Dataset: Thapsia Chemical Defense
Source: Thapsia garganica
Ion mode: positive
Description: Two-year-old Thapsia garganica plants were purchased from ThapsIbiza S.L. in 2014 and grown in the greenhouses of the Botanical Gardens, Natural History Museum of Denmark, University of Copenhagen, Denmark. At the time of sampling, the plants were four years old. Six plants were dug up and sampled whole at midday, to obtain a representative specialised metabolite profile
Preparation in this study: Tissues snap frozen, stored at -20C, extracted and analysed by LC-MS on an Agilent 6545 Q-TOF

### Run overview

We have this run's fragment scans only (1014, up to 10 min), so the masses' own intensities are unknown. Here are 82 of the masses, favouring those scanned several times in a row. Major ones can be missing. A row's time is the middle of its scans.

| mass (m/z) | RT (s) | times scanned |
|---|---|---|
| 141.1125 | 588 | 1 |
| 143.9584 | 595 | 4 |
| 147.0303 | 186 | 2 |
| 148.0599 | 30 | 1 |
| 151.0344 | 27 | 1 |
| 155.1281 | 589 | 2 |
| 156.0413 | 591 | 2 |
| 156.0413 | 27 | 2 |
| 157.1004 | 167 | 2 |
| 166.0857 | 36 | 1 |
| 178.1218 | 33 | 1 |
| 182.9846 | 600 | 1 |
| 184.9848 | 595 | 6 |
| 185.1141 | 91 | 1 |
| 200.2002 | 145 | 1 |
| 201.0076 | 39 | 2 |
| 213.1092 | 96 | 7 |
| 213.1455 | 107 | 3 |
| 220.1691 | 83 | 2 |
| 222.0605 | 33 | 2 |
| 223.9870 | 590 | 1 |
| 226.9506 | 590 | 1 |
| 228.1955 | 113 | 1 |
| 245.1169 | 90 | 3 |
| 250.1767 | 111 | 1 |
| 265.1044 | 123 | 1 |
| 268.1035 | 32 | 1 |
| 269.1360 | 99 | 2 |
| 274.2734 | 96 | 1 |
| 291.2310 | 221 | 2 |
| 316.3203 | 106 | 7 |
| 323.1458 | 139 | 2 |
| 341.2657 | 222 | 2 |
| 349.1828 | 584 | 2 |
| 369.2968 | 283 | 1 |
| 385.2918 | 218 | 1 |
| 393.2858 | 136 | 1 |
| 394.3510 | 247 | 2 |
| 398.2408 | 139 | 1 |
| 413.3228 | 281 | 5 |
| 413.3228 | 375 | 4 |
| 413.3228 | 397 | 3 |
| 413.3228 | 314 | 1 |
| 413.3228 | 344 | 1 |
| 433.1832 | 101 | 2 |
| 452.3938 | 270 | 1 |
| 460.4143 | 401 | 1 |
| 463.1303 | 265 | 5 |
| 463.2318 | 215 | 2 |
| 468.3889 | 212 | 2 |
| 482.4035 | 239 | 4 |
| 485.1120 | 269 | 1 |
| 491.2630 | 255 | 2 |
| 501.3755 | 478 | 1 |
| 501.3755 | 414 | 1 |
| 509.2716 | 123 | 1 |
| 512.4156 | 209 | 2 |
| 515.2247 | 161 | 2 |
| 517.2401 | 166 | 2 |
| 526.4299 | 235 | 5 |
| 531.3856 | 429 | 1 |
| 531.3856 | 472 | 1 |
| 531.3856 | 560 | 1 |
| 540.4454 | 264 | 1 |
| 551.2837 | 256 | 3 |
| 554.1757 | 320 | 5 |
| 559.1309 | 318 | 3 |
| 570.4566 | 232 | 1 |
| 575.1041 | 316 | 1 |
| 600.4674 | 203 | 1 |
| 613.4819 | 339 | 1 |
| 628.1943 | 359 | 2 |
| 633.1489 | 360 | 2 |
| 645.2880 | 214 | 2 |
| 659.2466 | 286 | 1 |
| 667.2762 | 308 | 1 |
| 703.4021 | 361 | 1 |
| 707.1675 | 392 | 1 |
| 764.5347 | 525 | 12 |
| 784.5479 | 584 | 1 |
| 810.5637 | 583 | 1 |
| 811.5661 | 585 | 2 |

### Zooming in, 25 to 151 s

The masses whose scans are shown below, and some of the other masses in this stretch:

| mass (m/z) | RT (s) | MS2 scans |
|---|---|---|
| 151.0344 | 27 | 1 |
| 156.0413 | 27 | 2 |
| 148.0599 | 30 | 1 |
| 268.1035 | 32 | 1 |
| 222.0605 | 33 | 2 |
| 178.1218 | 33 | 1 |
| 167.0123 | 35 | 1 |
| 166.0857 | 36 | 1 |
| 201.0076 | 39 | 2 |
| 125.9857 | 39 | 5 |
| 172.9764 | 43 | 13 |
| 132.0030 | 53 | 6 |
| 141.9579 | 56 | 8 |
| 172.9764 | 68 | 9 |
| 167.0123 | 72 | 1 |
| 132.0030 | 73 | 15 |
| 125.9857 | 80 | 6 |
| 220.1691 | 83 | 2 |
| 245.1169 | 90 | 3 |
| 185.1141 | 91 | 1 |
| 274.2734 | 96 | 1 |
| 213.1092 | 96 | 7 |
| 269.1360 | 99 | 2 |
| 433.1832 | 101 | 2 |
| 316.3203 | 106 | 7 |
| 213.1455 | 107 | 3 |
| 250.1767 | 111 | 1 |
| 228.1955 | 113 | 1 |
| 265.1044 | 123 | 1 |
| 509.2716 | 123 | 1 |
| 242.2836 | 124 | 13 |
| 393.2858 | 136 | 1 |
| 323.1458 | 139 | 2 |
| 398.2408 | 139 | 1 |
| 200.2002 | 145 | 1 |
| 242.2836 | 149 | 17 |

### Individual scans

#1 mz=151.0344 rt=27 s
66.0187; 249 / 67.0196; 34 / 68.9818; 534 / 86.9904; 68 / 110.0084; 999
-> Best ion formula, uncertain: C3H7N2O5+. Another ion of the same compound would help confirm this. Estimated probability 0.67.
Peak assignments: 110.0084 = CH4NO5+ loss of C2H3N

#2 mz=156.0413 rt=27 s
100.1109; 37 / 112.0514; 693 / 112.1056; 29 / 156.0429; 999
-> Best ion formula, uncertain: C3H11NO4P+. This scan alone may not settle the call. Estimated probability 0.81.

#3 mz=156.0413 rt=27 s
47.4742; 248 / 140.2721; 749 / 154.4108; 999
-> Best ion formula, uncertain: C3H11NO4P+. This scan alone may not settle the call. Some main peaks are unassigned, so the spectrum may be mixed.

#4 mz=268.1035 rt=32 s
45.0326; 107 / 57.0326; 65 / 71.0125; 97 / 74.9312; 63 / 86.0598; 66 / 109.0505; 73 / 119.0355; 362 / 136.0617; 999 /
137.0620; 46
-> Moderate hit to Adenosine, C1(CO)OC(n2cnc3c(N)ncnc32)C(O)C1O; C10H13N5O4 as [M+H]+. The formula is firmer than the structure. (Purine nucleosides).
Peak assignments: 136.0617 = C5H6N5+ loss of C5H8O4; 119.0355 = C5H3N4+ loss of C5H11NO4; 109.0505 = C4H5N4+ loss of C6H9NO4; 57.0326 = C3H5O+

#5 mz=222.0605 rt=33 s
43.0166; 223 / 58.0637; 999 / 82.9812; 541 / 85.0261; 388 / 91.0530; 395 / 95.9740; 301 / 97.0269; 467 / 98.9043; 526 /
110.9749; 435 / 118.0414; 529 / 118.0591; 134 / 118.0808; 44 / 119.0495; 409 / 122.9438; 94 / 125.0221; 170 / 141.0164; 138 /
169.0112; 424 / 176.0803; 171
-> Best ion formula, uncertain: C7H12NO7+. This scan alone may not settle the call. Some main peaks are unassigned, so the spectrum may be mixed.

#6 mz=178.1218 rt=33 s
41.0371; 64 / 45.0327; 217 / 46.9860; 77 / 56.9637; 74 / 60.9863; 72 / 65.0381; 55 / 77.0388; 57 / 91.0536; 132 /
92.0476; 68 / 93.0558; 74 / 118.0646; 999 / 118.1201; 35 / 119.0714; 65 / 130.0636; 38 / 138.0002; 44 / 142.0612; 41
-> C11H16NO+; most likely C11H15NO as [M+H]+. No structure assigned. This scan alone may not settle the call. Estimated probability 0.91.
Peak assignments: 118.0646 = C8H8N+ loss of C3H8O; 91.0536 = C7H7+ loss of C4H9NO; 77.0388 = C6H5+ loss of C5H11NO; 65.0381 = C5H5+ loss of C6H11NO; 45.0327 = C2H5O+ loss of C9H11N

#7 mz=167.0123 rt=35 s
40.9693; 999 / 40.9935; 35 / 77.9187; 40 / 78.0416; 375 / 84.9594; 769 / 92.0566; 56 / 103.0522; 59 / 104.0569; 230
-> Reads as inorganic or metal-containing ion. This scan alone may not settle the call. Estimated probability 0.72.

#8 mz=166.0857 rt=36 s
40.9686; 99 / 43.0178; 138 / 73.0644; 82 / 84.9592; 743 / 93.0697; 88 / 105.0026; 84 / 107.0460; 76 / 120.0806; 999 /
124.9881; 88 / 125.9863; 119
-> C9H11NO2, seen as [M+H]+; assigned to Phenylalanine, NC(Cc1ccccc1)C(=O)O. Estimated probability 0.93. Class: Carboxylic acids and derivatives.
Peak assignments: 120.0806 = C8H10N+ phenylalanine immonium; 93.0697 = C7H9+ (*Cc1ccccc1); 73.0644 = C4H9O+ loss of C5H3NO; 43.0178 = C2H3O+ loss of C7H9NO
Candidates for C9H11NO2 [M+H]+, with the chance of each: Phenylalanine, NC(Cc1ccccc1)C(=O)O (93%); other (7%)

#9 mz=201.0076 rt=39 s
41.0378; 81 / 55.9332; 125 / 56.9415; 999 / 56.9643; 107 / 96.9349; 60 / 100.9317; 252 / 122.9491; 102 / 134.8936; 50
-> Reads as inorganic or metal-containing ion. Estimated probability 0.80.

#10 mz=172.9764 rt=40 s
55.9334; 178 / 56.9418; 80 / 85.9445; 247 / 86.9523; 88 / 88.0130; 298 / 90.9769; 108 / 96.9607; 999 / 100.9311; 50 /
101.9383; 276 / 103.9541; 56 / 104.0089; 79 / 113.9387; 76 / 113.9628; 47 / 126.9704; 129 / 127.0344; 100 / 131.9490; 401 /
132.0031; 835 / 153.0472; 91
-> Reads as inorganic or metal-containing ion. Estimated probability 0.80.

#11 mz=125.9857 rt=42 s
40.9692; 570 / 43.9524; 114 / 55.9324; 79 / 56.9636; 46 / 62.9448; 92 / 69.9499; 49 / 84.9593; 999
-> Reads as inorganic or metal-containing ion. Estimated probability 0.80.

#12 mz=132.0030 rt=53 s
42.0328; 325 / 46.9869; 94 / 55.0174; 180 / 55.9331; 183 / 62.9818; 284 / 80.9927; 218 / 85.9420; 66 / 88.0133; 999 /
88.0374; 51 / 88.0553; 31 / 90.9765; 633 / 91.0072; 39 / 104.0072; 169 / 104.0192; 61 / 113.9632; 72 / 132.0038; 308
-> Probably not a sample metabolite as such: salt cluster ion, C3H4NO2Na2+. This scan alone may not settle the call. Estimated probability 0.95.

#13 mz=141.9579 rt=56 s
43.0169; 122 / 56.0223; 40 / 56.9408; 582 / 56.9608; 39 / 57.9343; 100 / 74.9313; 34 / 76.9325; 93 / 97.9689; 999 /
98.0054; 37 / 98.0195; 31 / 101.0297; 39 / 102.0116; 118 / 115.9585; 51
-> Reads as inorganic or metal-containing ion. Estimated probability 0.80.

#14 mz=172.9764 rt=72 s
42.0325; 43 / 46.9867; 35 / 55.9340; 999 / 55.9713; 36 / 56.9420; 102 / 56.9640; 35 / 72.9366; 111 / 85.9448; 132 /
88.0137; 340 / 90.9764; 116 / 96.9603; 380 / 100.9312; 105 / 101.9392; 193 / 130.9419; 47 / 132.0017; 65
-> Reads as inorganic or metal-containing ion. Estimated probability 0.80.

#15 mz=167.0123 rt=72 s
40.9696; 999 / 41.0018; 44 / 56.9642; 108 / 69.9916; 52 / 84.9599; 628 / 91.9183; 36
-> Reads as inorganic or metal-containing ion. Estimated probability 0.80.

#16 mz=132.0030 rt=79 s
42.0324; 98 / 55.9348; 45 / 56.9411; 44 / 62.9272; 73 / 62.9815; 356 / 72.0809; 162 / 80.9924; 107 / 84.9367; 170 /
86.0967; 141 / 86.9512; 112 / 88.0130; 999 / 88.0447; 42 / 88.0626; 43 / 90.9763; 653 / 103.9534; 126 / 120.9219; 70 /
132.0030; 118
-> Probably not a sample metabolite as such: salt cluster ion, C3H4NO2Na2+. This scan alone may not settle the call. Estimated probability 0.95.

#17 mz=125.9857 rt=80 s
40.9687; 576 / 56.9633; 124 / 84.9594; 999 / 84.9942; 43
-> Reads as inorganic or metal-containing ion. Estimated probability 0.80.

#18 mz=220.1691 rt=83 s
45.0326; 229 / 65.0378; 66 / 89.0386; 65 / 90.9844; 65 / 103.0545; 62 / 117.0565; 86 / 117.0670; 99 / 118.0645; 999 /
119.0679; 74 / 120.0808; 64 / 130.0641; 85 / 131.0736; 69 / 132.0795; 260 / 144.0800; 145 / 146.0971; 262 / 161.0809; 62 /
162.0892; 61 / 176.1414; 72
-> C14H22NO+; most likely C14H21NO as [M+H]+. No structure assigned. Estimated probability 0.72.
Peak assignments: 146.0971 = C10H12N+ loss of C4H10O; 132.0795 = C9H10N+ loss of C5H12O; 120.0808 = C8H10N+ loss of C6H12O; 118.0645 = C8H8N+ loss of C6H14O; 103.0545 = C8H7+ loss of C6H15NO; 89.0386 = C7H5+ loss of C7H17NO; 65.0378 = C5H5+ loss of C9H17NO; 45.0326 = C2H5O+ loss of C12H17N

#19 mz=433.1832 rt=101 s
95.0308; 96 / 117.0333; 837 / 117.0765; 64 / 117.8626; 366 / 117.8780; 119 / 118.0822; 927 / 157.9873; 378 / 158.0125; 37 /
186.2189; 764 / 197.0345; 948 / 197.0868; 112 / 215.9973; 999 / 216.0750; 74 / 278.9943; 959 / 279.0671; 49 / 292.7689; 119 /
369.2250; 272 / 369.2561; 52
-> Best ion formula, uncertain: C21H30NaO8+. This scan alone may not settle the call. Some main peaks are unassigned, so the spectrum may be mixed.

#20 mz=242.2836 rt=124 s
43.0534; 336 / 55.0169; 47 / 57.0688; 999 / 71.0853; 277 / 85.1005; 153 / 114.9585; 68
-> Composition C16H36N+; not identified further. Estimated probability 1.00. Class: Organonitrogen compounds.
Peak assignments: 85.1005 = C6H13+ loss of C10H23N; 71.0853 = C5H11+ loss of C11H25N; 57.0688 = C4H9+ loss of C12H27N; 43.0534 = C3H7+ loss of C13H29N

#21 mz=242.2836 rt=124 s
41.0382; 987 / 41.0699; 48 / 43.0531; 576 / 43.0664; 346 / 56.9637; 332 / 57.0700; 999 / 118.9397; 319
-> Composition C16H36N+; not identified further. Estimated probability 1.00. Class: Organonitrogen compounds.
Peak assignments: 57.0700 = C4H9+ loss of C12H27N; 43.0531 = C3H7+ loss of C13H29N; 41.0382 = C3H5+

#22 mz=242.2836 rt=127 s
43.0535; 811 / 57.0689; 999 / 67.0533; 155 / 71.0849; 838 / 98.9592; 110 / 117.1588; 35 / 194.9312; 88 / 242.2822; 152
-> Composition C16H36N+; not identified further. Estimated probability 1.00. Class: Organonitrogen compounds.
Peak assignments: 242.2822 = C16H36N+ precursor; 71.0849 = C5H11+ loss of C11H25N; 57.0689 = C4H9+ loss of C12H27N; 43.0535 = C3H7+ loss of C13H29N

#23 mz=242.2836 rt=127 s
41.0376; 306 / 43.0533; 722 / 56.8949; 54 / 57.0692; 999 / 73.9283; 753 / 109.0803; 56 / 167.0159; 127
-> Composition C16H36N+; not identified further. Estimated probability 1.00. Class: Organonitrogen compounds.
Peak assignments: 57.0692 = C4H9+ loss of C12H27N; 43.0533 = C3H7+ loss of C13H29N; 41.0376 = C3H5+

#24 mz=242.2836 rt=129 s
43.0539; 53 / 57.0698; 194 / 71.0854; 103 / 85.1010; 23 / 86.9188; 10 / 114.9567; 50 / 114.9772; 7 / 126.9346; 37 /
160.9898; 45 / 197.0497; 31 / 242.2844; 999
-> Composition C16H36N+; not identified further. Estimated probability 1.00. Class: Organonitrogen compounds.
Peak assignments: 242.2844 = C16H36N+ precursor; 85.1010 = C6H13+ loss of C10H23N; 71.0854 = C5H11+ loss of C11H25N; 57.0698 = C4H9+ loss of C12H27N; 43.0539 = C3H7+ loss of C13H29N

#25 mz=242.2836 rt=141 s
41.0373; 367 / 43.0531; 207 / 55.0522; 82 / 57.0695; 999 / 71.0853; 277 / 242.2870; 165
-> [M+H]+, C16H35N, CCCCC(CC)CNCC(CC)CCCC, bis(2-ethylhexyl)amine [level 2].
Peak assignments: 71.0853 = C5H11+ loss of C11H25N; 57.0695 = C4H9+ (*CCCC); 43.0531 = C3H7+ loss of C13H29N; 41.0373 = C3H5+

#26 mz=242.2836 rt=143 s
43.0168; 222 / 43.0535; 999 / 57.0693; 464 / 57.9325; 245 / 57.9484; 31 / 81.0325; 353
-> Composition C16H36N+; not identified further. Estimated probability 0.99. Class: Organonitrogen compounds.
Peak assignments: 57.0693 = C4H9+ loss of C12H27N; 43.0535 = C3H7+ loss of C13H29N

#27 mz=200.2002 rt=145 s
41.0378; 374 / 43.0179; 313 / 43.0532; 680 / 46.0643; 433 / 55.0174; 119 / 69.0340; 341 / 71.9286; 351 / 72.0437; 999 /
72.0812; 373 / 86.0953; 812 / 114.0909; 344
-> C12H26NO+; most likely C12H25NO as [M+H]+. No structure assigned. Estimated probability 0.91.
Peak assignments: 114.0909 = C6H12NO+ loss of C6H14; 86.0953 = C5H12N+ loss of C7H14O; 72.0812 = C4H10N+ loss of C8H16O; 72.0437 = C3H6NO+ loss of C9H20; 69.0340 = C4H5O+; 55.0174 = C3H3O+; 46.0643 = C2H8N+ loss of C10H18O; 43.0532 = C3H7+ loss of C9H19NO; 43.0179 = C2H3O+ loss of C10H23N; 41.0378 = C3H5+ loss of C9H21NO

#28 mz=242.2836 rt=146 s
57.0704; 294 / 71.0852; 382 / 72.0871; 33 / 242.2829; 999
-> Composition C16H36N+; not identified further. Estimated probability 1.00. Class: Organonitrogen compounds.
Peak assignments: 242.2829 = C16H36N+ precursor; 71.0852 = C5H11+ loss of C11H25N; 57.0704 = C4H9+ loss of C12H27N

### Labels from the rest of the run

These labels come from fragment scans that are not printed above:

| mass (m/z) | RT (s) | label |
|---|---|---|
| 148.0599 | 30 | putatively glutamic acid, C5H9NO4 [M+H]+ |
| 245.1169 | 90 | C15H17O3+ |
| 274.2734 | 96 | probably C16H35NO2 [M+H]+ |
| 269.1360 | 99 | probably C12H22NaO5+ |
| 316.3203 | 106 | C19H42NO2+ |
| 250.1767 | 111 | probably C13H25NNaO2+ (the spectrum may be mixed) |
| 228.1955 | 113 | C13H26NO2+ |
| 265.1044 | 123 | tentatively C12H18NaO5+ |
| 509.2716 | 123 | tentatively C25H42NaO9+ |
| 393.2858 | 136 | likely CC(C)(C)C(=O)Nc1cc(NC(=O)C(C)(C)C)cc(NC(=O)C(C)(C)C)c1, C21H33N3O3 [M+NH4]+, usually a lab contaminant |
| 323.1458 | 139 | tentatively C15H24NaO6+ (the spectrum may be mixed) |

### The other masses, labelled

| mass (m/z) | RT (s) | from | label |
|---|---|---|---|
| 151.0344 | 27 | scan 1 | tentatively C3H7N2O5+ |
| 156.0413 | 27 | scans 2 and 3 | tentatively C3H11NO4P+ |
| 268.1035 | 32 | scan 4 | tentatively Adenosine or an isomer, C10H13N5O4 [M+H]+ |
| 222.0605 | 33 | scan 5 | tentatively C7H12NO7+ (the spectrum may be mixed) |
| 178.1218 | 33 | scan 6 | probably C11H15NO [M+H]+ |
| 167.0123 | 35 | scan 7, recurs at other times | probably an inorganic or metal-containing ion (perhaps background, or a peak's tail) |
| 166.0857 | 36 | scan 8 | Phenylalanine, C9H11NO2 [M+H]+ |
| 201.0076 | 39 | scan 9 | probably an inorganic or metal-containing ion |
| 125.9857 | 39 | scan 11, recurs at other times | probably an inorganic or metal-containing ion (perhaps background, or a peak's tail) |
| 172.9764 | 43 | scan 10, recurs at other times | probably an inorganic or metal-containing ion (perhaps background, or a peak's tail) |
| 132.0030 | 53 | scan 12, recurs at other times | probably a salt cluster ion (perhaps background, or a peak's tail) |
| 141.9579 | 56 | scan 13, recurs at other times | probably an inorganic or metal-containing ion (perhaps background, or a peak's tail) |
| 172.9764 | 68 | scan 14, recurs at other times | probably an inorganic or metal-containing ion (perhaps background, or a peak's tail) |
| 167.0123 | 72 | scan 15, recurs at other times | probably an inorganic or metal-containing ion (perhaps background, or a peak's tail) |
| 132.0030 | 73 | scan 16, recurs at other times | probably a salt cluster ion (perhaps background, or a peak's tail) |
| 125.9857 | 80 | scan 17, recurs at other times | probably an inorganic or metal-containing ion (perhaps background, or a peak's tail) |
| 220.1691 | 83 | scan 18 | probably C14H21NO [M+H]+ |
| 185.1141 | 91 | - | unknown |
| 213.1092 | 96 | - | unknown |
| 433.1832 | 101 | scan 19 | tentatively C21H30NaO8+ (the spectrum may be mixed) |
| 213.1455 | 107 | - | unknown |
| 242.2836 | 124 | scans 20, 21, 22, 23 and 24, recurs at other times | C16H36N+ (perhaps background, or a peak's tail) |
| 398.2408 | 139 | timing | probably [M+Na]+ of the molecule that gives 393.2858 (C21H33N3O3), usually a lab contaminant |
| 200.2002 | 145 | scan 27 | probably C12H25NO [M+H]+ |
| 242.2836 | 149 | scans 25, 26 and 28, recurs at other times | putatively bis(2-ethylhexyl)amine, C16H35N [M+H]+, usually a lab contaminant (perhaps background, or a peak's tail) |

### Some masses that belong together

- At 136 s, 2 masses probably come from one molecule, likely CC(C)(C)C(=O)Nc1cc(NC(=O)C(C)(C)C)cc(NC(=O)C(C)(C)C)c1 (C21H33N3O3), usually a lab contaminant: 393.2858 [M+NH4]+ and 398.2408 [M+Na]+.